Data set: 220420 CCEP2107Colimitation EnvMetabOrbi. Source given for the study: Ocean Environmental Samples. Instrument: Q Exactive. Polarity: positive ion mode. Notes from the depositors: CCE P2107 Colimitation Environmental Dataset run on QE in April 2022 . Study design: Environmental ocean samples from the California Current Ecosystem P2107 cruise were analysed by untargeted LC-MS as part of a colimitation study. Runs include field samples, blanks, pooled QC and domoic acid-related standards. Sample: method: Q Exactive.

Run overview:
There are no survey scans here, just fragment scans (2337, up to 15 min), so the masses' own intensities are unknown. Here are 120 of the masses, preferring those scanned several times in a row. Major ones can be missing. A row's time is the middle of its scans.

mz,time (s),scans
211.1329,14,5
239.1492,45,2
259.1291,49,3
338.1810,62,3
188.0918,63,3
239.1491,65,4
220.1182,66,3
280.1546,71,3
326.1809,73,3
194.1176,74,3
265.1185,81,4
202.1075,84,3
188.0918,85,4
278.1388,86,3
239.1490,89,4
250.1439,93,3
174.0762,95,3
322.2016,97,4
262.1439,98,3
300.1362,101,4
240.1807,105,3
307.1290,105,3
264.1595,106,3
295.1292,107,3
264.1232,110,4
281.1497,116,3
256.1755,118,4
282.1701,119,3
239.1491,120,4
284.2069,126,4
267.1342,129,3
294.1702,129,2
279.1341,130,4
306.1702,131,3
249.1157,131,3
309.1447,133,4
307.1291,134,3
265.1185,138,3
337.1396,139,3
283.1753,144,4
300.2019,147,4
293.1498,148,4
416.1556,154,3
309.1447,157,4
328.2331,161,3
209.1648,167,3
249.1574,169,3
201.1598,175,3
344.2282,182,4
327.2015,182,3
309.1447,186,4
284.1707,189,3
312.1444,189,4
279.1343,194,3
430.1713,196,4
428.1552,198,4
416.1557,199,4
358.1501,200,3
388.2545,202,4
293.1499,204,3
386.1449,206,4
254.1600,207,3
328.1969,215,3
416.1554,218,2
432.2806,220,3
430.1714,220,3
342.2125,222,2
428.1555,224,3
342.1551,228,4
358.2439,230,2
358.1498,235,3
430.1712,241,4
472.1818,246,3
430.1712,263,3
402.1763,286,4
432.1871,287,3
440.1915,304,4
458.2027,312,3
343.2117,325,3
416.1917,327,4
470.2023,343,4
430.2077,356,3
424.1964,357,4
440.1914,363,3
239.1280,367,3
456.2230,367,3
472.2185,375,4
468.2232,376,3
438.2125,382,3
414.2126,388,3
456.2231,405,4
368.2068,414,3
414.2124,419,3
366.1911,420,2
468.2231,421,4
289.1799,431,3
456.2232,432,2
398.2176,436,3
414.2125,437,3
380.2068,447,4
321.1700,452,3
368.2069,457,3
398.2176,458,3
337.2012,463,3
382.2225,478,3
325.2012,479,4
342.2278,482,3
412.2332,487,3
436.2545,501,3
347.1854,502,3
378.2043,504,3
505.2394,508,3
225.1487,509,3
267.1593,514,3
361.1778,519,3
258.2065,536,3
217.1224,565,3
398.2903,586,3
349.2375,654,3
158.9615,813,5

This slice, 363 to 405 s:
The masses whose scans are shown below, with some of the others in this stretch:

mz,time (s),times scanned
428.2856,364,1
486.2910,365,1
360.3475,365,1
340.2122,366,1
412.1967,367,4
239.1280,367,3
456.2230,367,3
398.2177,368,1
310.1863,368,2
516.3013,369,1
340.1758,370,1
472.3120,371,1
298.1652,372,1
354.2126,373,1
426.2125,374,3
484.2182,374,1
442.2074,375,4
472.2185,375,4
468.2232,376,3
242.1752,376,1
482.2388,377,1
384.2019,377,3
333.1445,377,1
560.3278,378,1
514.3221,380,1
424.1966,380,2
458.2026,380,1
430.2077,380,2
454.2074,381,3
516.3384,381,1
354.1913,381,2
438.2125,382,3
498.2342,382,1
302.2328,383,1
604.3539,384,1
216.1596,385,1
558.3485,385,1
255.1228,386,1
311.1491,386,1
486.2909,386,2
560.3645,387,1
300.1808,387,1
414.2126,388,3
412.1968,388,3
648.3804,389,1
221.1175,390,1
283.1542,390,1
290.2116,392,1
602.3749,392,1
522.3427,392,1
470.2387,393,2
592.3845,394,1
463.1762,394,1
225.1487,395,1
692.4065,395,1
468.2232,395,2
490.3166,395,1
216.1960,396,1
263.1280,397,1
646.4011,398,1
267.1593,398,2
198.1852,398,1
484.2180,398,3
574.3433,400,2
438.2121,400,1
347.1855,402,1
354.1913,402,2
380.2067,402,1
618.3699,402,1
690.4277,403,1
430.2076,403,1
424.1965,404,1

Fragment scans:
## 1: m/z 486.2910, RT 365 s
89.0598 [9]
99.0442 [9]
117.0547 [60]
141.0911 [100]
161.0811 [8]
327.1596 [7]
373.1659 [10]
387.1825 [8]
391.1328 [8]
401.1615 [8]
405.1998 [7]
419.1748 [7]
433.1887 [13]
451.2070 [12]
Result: Best ion formula, uncertain: C21H44NO11+.
Fragment ions: 89.0598 = C4H9O2+; 99.0442 = C5H7O2+; 117.0547 = C5H9O3+; 141.0911 = C8H13O2+; 161.0811 = C7H13O4+

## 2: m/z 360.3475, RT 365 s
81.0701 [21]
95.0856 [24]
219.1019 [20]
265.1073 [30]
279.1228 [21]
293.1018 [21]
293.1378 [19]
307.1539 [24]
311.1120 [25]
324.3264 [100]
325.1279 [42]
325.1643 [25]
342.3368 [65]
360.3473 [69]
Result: C21H46NO3+; most likely C21H45NO3 as [M+H]+. No structure assigned. Much of the strong signal is not assigned to this ion.

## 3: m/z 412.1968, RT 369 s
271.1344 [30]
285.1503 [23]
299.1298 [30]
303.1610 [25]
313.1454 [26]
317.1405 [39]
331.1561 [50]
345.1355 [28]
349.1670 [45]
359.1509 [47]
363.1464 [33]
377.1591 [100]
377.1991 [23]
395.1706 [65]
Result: The ion is C20H30NO8+. A better scan would help confirm this.

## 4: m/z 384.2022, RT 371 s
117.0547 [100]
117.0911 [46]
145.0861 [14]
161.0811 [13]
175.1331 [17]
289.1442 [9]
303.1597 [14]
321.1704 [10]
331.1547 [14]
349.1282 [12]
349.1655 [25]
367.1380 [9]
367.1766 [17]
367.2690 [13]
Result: C19H30NO7+; most likely C19H26O7 as [M+NH4]+. No structure assigned.
Fragment ions: 117.0547 = C5H9O3+; 117.0911 = C6H13O2+; 145.0861 = C7H13O3+; 161.0811 = C7H13O4+; 175.1331 = C9H19O3+; 289.1442 = C17H21O4+; 303.1597 = C18H23O4+; 321.1704 = C18H25O5+ (CH5NO2 lost); 331.1547 = C19H23O5+ (2 H2O + NH3 lost); 349.1655 = C19H25O6+ (H2O + NH3 lost); 367.1766 = C19H27O7+ (NH3 lost)

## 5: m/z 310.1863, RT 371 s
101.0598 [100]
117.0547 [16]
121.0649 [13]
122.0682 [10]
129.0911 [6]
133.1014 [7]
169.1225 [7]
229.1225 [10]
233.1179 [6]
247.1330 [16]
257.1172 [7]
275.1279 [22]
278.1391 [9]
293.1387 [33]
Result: Best ion formula, uncertain: C13H28NO7+.
Fragment ions: 101.0598 = C5H9O2+; 117.0547 = C5H9O3+; 121.0649 = C8H9O+; 129.0911 = C7H13O2+; 133.1014 = C10H13+; 169.1225 = C10H17O2+

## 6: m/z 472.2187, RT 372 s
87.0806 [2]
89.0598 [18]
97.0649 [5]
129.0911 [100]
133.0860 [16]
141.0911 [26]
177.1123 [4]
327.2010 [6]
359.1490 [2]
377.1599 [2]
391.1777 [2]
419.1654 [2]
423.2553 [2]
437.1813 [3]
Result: C22H34NO10+; most likely C22H30O10 as [M+NH4]+. No structure assigned.
Fragment ions: 89.0598 = C4H9O2+; 97.0649 = C6H9O+; 129.0911 = C7H13O2+; 133.0860 = C6H13O3+; 141.0911 = C8H13O2+

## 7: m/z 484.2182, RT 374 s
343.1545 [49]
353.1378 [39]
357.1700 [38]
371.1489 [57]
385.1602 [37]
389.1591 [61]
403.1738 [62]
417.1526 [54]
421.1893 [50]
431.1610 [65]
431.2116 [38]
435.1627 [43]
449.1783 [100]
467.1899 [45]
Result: C23H34NO10+; most likely C23H30O10 as [M+NH4]+. No structure assigned.

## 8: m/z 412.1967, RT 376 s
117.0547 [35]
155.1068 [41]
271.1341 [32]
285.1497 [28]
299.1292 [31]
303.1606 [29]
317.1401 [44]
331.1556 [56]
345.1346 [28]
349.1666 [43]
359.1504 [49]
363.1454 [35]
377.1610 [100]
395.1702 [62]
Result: C20H30NO8+; most likely C20H26O8 as [M+NH4]+. No structure assigned.

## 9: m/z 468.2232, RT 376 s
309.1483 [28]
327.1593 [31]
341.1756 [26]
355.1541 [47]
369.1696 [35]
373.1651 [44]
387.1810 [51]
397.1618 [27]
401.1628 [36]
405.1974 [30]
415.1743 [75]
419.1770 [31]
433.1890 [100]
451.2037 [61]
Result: C23H34NO9+; most likely C23H30O9 as [M+NH4]+. No structure assigned.
Fragment ions: 309.1483 = C20H21O3+; 327.1593 = C20H23O4+; 341.1756 = C21H25O4+; 355.1541 = C21H23O5+; 369.1696 = C22H25O5+; 373.1651 = C21H25O6+; 387.1810 = C22H27O6+

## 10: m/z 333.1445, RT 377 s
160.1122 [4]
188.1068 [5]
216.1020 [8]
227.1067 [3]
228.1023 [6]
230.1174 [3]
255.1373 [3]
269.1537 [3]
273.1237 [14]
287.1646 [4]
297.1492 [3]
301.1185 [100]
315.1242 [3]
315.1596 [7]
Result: C17H21N2O5+; most likely C17H20N2O5 as [M+H]+. No structure assigned.
Fragment ions: 188.1068 = C12H14NO+; 216.1020 = C13H14NO2+; 228.1023 = C14H14NO2+; 273.1237 = C15H17N2O3+ (C2H4O2 lost); 301.1185 = C16H17N2O4+ (CH4O lost)

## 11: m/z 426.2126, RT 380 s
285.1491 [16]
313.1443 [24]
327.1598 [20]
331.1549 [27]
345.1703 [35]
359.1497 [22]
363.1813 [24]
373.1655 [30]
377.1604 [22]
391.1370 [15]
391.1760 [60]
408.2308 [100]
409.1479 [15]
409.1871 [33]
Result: C21H32NO8+; most likely C21H28O8 as [M+NH4]+. No structure assigned.
Fragment ions: 285.1491 = C18H21O3+; 313.1443 = C19H21O4+; 327.1598 = C20H23O4+; 331.1549 = C19H23O5+; 345.1703 = C20H25O5+; 359.1497 = C20H23O6+; 363.1813 = C20H27O6+ (CH5NO2 lost); 373.1655 = C21H25O6+ (2 H2O + NH3 lost); 377.1604 = C20H25O7+; 391.1760 = C21H27O7+ (H2O + NH3 lost); 409.1871 = C21H29O8+ (NH3 lost)

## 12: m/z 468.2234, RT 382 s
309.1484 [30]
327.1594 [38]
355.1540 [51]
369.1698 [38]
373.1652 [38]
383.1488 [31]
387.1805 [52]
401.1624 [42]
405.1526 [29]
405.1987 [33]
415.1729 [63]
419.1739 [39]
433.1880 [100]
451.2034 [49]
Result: The ion is C23H34NO9+.
Fragment ions: 309.1484 = C20H21O3+; 327.1594 = C20H23O4+; 355.1540 = C21H23O5+; 369.1698 = C22H25O5+; 373.1652 = C21H25O6+; 383.1488 = C22H23O6+; 387.1805 = C22H27O6+; 405.1987 = C18H31NO9+•

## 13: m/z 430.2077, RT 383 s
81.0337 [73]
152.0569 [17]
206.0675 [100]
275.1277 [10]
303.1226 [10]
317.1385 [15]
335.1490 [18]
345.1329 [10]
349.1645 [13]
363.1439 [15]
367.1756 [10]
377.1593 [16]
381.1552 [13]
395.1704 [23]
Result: C20H32NO9+; most likely C20H28O9 as [M+NH4]+. No structure assigned. A better scan would help confirm this.
Fragment ions: 81.0337 = C5H5O+; 303.1226 = C17H19O5+; 317.1385 = C18H21O5+; 335.1490 = C18H23O6+; 345.1329 = C19H21O6+; 349.1645 = C19H25O6+; 363.1439 = C19H23O7+; 367.1756 = C19H27O7+ (CH5NO2 lost); 377.1593 = C20H25O7+ (2 H2O + NH3 lost); 381.1552 = C19H25O8+; 395.1704 = C20H27O8+ (H2O + NH3 lost)

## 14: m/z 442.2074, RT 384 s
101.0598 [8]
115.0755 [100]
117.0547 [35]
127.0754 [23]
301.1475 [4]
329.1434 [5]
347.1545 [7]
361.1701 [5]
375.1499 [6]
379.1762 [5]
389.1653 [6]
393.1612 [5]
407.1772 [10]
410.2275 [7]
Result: C21H32NO9+; most likely C21H28O9 as [M+NH4]+. No structure assigned. A better scan would help confirm this.
Fragment ions: 101.0598 = C5H9O2+; 115.0755 = C6H11O2+; 117.0547 = C5H9O3+; 127.0754 = C7H11O2+; 379.1762 = C20H27O7+ (CH5NO2 lost)

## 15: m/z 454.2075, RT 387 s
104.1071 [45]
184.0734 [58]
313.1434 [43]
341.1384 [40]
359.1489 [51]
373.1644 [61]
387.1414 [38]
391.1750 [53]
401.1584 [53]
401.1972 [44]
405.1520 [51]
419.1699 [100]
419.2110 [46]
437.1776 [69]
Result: Mass differences fit H2O + NH3 to 419.1699. Fragments with one fitting formula: 104.1071 C5H14NO+. Often a marker: 104.1071 (choline); isomers are possible.

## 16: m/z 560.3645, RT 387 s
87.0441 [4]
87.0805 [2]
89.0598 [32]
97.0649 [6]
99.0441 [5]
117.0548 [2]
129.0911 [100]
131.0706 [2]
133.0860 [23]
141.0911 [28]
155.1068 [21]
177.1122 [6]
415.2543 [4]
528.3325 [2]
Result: C25H54NO12+; most likely C25H50O12 as [M+NH4]+. No structure assigned.
Fragment ions: 89.0598 = C4H9O2+; 97.0649 = C6H9O+; 99.0441 = C5H7O2+; 129.0911 = C7H13O2+; 133.0860 = C6H13O3+; 141.0911 = C8H13O2+; 155.1068 = C9H15O2+; 177.1122 = C8H17O4+

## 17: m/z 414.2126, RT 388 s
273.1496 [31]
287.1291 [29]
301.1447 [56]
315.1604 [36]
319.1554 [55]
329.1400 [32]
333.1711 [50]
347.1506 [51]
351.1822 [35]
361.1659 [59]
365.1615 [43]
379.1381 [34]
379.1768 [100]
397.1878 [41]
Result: C20H32NO8+; most likely C20H28O8 as [M+NH4]+. No structure assigned.

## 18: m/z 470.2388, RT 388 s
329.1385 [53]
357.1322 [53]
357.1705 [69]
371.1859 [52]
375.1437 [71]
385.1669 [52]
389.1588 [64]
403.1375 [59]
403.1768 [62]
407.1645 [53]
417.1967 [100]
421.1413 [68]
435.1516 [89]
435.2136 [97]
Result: The ion is C23H36NO9+.

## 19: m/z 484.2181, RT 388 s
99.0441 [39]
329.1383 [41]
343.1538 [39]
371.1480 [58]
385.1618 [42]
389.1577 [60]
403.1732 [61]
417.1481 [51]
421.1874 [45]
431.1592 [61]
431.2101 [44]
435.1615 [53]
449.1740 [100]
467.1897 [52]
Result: C23H34NO10+; most likely C23H30O10 as [M+NH4]+. No structure assigned. A better scan would help confirm this.
Fragment ions: 99.0441 = C5H7O2+; 343.1538 = C20H23O5+; 421.1874 = C22H29O8+ (CH5NO2 lost)

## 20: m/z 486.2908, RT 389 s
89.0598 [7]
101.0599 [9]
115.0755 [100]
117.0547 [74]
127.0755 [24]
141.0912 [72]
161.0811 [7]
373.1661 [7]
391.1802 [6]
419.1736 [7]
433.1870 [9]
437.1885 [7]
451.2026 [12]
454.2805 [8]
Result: C21H44NO11+; most likely C21H40O11 as [M+NH4]+. No structure assigned.
Fragment ions: 89.0598 = C4H9O2+; 101.0599 = C5H9O2+; 115.0755 = C6H11O2+; 117.0547 = C5H9O3+; 127.0755 = C7H11O2+; 141.0912 = C8H13O2+; 161.0811 = C7H13O4+

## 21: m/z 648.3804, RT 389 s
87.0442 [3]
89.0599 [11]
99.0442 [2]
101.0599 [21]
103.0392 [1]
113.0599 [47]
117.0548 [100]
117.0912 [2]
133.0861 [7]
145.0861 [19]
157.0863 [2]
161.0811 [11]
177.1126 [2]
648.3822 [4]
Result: C28H58NO15+; most likely C28H54O15 as [M+NH4]+. No structure assigned.
Ranked candidates for C28H54O15 [M+NH4]+: CCOC(=O)CCOCCOCCOCCOCCOCCOCCOCCOCCOCCOCCOCC(=O)OC: 0.11; COC(=O)CCOCCOCCOCCOCCOCCOCCOCCOCCOCCOCCOCCC(=O)OC: 0.07; COC(=O)COCCOCCOCCOCCOCCOCCOCCOCCOCCOCCOCCOCC1CO1 (in silico): 0.06; CCOC(=O)CCOCCOCCOCCOCCOCCOCCOCCOCCOCCOCCOCCC(=O)O: 0.04; none of these: 0.72
Fragment ions: 89.0599 = C4H9O2+; 101.0599 = C5H9O2+; 113.0599 = C6H9O2+; 117.0548 = C5H9O3+; 133.0861 = C6H13O3+; 145.0861 = C7H13O3+; 161.0811 = C7H13O4+; 648.3822 = C28H58NO15+ precursor

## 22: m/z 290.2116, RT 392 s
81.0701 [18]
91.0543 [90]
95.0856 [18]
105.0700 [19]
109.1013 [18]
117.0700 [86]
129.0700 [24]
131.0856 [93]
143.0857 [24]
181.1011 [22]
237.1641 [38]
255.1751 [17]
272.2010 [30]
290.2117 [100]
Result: The ion is C18H28NO2+.
Fragment ions: 81.0701 = C6H9+; 91.0543 = C7H7+; 95.0856 = C7H11+; 105.0700 = C8H9+; 109.1013 = C8H13+; 117.0700 = C9H9+; 129.0700 = C10H9+; 131.0856 = C10H11+; 143.0857 = C11H11+; 237.1641 = C18H21+ (2 H2O + NH3 lost); 255.1751 = C18H23O+ (H2O + NH3 lost); 272.2010 = C18H26NO+ (H2O lost); 290.2117 = C18H28NO2+ precursor

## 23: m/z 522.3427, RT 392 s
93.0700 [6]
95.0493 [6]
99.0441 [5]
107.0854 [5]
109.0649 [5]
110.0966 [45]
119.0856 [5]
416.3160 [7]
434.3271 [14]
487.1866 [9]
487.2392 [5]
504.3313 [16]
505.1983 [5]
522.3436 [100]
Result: The ion is C29H48NO7+.
Fragment ions: 93.0700 = C7H9+; 95.0493 = C6H7O+; 99.0441 = C5H7O2+; 107.0854 = C8H11+; 109.0649 = C7H9O+; 110.0966 = C7H12N+; 119.0856 = C9H11+; 416.3160 = C26H42NO3+; 434.3271 = C26H44NO4+ (C3H4O3 lost); 504.3313 = C29H46NO6+ (H2O lost); 522.3436 = C29H48NO7+ precursor

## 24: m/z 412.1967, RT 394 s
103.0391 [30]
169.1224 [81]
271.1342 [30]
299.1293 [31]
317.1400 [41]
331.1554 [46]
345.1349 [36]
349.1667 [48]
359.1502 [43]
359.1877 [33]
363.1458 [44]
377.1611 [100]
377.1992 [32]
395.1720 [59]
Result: C20H30NO8+; most likely C20H26O8 as [M+NH4]+. No structure assigned.

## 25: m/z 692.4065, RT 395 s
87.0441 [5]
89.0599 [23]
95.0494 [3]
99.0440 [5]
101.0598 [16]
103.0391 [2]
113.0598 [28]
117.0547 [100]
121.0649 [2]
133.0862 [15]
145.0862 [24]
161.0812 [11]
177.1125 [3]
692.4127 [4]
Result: Tentative formulas, best first: C30H62NO16+ 0.88. If right, neutral C30H58O16, [M+NH4]+. Under C30H62NO16+: assigned ions: 161.0812 C7H13O4+, 145.0862 C7H13O3+, 133.0862 C6H13O3+, 117.0547 C5H9O3+, 113.0598 C6H9O2+, 101.0598 C5H9O2+, 99.0440 C5H7O2+, 89.0599 C4H9O2+, 87.0441 C4H7O2+.

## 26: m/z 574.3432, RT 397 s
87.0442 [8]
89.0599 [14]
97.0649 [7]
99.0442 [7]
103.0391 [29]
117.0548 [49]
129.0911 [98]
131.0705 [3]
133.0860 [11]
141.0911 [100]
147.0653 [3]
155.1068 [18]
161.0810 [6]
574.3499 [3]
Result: C25H52NO13+; most likely C25H48O13 as [M+NH4]+. No structure assigned.
Ranked candidates for C25H48O13 [M+NH4]+: COC(=O)COCCOCCOCCOCCOCCOCCOCCOCCOCC(=O)OC(C)(C)C: 0.11; none of these: 0.89
Fragment ions: 87.0442 = C4H7O2+; 89.0599 = C4H9O2+; 97.0649 = C6H9O+; 99.0442 = C5H7O2+; 103.0391 = C4H7O3+; 117.0548 = C5H9O3+; 129.0911 = C7H13O2+; 133.0860 = C6H13O3+; 141.0911 = C8H13O2+; 155.1068 = C9H15O2+; 161.0810 = C7H13O4+; 574.3499 = C25H52NO13+ precursor

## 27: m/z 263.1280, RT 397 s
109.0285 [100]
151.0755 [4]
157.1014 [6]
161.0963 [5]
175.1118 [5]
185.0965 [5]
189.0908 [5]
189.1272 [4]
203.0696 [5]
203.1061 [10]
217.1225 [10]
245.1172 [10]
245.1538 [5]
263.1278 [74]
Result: The ion is C15H19O4+.
Fragment ions: 109.0285 = C6H5O2+; 157.1014 = C12H13+; 161.0963 = C11H13O+; 175.1118 = C12H15O+ (C3H4O3 lost); 185.0965 = C13H13O+ (C2H6O3 lost); 189.0908 = C12H13O2+ (C3H6O2 lost); 189.1272 = C13H17O+ (C2H2O3 lost); 203.0696 = C12H11O3+ (C3H8O lost); 203.1061 = C13H15O2+ (C2H4O2 lost); 217.1225 = C14H17O2+ (CH2O2 lost); 245.1172 = C15H17O3+ (H2O lost); 263.1278 = C15H19O4+ precursor

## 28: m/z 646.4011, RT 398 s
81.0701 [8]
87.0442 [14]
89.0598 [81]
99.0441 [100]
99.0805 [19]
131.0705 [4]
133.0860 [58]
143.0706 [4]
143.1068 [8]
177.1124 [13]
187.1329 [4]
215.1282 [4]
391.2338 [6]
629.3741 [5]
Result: C29H60NO14+; most likely C29H56O14 as [M+NH4]+. No structure assigned.
Ranked candidates for C29H56O14 [M+NH4]+: C#CCOCCOCCOCCOCCOCCOCCOCCOCCOCCOCCOCCOCCOCCO: 0.21; none of these: 0.79
Fragment ions: 81.0701 = C6H9+; 87.0442 = C4H7O2+; 89.0598 = C4H9O2+; 99.0441 = C5H7O2+; 99.0805 = C6H11O+; 131.0705 = C6H11O3+; 133.0860 = C6H13O3+; 143.0706 = C7H11O3+; 143.1068 = C8H15O2+; 177.1124 = C8H17O4+; 215.1282 = C11H19O4+; 629.3741 = C29H57O14+ (NH3 lost)

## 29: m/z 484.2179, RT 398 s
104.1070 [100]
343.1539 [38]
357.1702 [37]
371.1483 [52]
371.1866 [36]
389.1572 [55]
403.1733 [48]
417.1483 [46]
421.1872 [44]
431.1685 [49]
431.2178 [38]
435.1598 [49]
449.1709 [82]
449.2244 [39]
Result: The ion is C23H34NO10+.
Fragment ions: 343.1539 = C20H23O5+; 357.1702 = C21H25O5+; 371.1483 = C21H23O6+; 371.1866 = C22H27O5+; 421.1872 = C22H29O8+ (CH5NO2 lost)

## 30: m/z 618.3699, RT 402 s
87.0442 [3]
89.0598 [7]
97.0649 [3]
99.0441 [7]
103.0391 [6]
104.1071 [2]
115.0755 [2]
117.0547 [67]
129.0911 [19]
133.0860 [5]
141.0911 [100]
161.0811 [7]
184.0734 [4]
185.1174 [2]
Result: C27H56NO14+; most likely C27H52O14 as [M+NH4]+. No structure assigned.
Fragment ions: 89.0598 = C4H9O2+; 99.0441 = C5H7O2+; 103.0391 = C4H7O3+; 117.0547 = C5H9O3+; 129.0911 = C7H13O2+; 133.0860 = C6H13O3+; 141.0911 = C8H13O2+; 161.0811 = C7H13O4+

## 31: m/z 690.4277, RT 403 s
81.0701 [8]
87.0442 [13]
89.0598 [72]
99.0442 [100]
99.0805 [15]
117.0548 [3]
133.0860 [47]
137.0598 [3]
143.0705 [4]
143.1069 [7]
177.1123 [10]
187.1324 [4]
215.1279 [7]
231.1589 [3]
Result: C31H64NO15+; most likely C31H60O15 as [M+NH4]+. No structure assigned.
Ranked candidates for C31H60O15 [M+NH4]+: C#CCOCCOCCOCCOCCOCCOCCOCCOCCOCCOCCOCCOCCOCCOCCO: 0.19; C=CC(=O)OCCOCCOCCOCCOCCOCCOCCOCCOCCOCCOCCOCCOCCOCC: 0.06; none of these: 0.75
Fragment ions: 81.0701 = C6H9+; 87.0442 = C4H7O2+; 89.0598 = C4H9O2+; 99.0442 = C5H7O2+; 99.0805 = C6H11O+; 133.0860 = C6H13O3+; 143.1069 = C8H15O2+; 177.1123 = C8H17O4+; 187.1324 = C10H19O3+; 215.1279 = C11H19O4+

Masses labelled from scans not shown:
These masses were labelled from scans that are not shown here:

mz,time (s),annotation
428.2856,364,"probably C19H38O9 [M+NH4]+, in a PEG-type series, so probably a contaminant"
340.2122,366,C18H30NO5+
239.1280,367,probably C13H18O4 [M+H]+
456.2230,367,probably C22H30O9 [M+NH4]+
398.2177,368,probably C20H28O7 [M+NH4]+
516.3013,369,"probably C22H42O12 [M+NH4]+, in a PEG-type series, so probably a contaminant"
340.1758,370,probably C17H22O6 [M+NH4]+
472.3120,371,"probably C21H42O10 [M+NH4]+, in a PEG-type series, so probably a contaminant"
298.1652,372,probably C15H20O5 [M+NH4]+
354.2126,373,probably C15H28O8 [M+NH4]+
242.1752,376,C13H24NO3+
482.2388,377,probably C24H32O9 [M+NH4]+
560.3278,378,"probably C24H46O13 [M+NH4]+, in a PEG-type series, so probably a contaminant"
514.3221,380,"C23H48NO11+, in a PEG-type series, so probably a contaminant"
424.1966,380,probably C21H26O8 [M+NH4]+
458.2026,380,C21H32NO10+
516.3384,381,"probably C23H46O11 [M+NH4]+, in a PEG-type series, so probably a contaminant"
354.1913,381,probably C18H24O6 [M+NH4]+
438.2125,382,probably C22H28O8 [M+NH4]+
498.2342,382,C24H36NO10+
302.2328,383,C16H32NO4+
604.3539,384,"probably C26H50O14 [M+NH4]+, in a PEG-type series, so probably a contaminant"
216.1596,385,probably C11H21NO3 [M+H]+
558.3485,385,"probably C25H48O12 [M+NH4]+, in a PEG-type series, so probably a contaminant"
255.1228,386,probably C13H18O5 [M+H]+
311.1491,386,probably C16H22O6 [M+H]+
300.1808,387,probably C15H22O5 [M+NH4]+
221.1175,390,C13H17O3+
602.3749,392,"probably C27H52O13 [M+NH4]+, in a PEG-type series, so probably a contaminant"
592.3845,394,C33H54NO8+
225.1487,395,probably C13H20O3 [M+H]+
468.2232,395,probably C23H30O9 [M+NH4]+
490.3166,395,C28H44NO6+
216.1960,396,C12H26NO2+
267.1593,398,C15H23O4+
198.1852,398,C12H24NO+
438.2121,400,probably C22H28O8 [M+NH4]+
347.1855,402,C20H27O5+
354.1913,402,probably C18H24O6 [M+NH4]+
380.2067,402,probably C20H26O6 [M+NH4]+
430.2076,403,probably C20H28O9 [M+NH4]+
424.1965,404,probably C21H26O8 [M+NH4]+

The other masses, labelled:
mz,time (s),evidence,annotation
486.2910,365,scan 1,tentatively C21H44NO11+
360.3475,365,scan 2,probably C21H45NO3 [M+H]+ (the spectrum may be mixed)
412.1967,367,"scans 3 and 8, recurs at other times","probably C20H26O8 [M+NH4]+ (perhaps background, or a peak's tail)"
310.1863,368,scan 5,tentatively C13H28NO7+
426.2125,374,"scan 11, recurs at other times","probably C21H28O8 [M+NH4]+ (perhaps background, or a peak's tail)"
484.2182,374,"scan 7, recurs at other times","probably C23H30O10 [M+NH4]+ (perhaps background, or a peak's tail)"
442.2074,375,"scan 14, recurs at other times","probably C21H28O9 [M+NH4]+ (perhaps background, or a peak's tail)"
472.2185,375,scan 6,probably C22H30O10 [M+NH4]+
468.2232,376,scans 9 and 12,probably C23H30O9 [M+NH4]+
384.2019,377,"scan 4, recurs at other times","probably C19H26O7 [M+NH4]+ (perhaps background, or a peak's tail)"
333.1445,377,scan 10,probably C17H20N2O5 [M+H]+
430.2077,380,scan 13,probably C20H28O9 [M+NH4]+
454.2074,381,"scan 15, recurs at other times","unknown (perhaps background, or a peak's tail)"
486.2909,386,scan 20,probably C21H40O11 [M+NH4]+
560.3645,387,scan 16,"probably C25H50O12 [M+NH4]+, in a PEG-type series, so probably a contaminant"
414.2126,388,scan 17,probably C20H28O8 [M+NH4]+
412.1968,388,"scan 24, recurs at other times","probably C20H26O8 [M+NH4]+ (perhaps background, or a peak's tail)"
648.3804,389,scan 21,"probably C28H54O15 [M+NH4]+, in a PEG-type series, so probably a contaminant"
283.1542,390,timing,probably [M+H]+ of the molecule that gives 300.1808 (C15H22O5)
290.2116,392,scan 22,C18H28NO2+
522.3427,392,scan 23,C29H48NO7+
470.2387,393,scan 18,probably C23H36NO9+
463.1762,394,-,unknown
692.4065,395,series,"probably a PEG-type polymer or detergent, in a series with steps of C2H4O"
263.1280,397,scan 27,C15H19O4+
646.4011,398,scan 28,"probably C29H56O14 [M+NH4]+, in a PEG-type series, so probably a contaminant"
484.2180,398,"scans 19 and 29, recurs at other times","probably C23H30O10 [M+NH4]+ (perhaps background, or a peak's tail)"
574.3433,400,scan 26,probably C25H48O13 [M+NH4]+
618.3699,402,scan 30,probably C27H52O14 [M+NH4]+
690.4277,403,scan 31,"probably C31H60O15 [M+NH4]+, in a PEG-type series, so probably a contaminant"

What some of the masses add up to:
- At 387 s, 2 masses probably come from one molecule, C15H22O5: 300.1808 [M+NH4]+ and 283.1542 [M+H]+.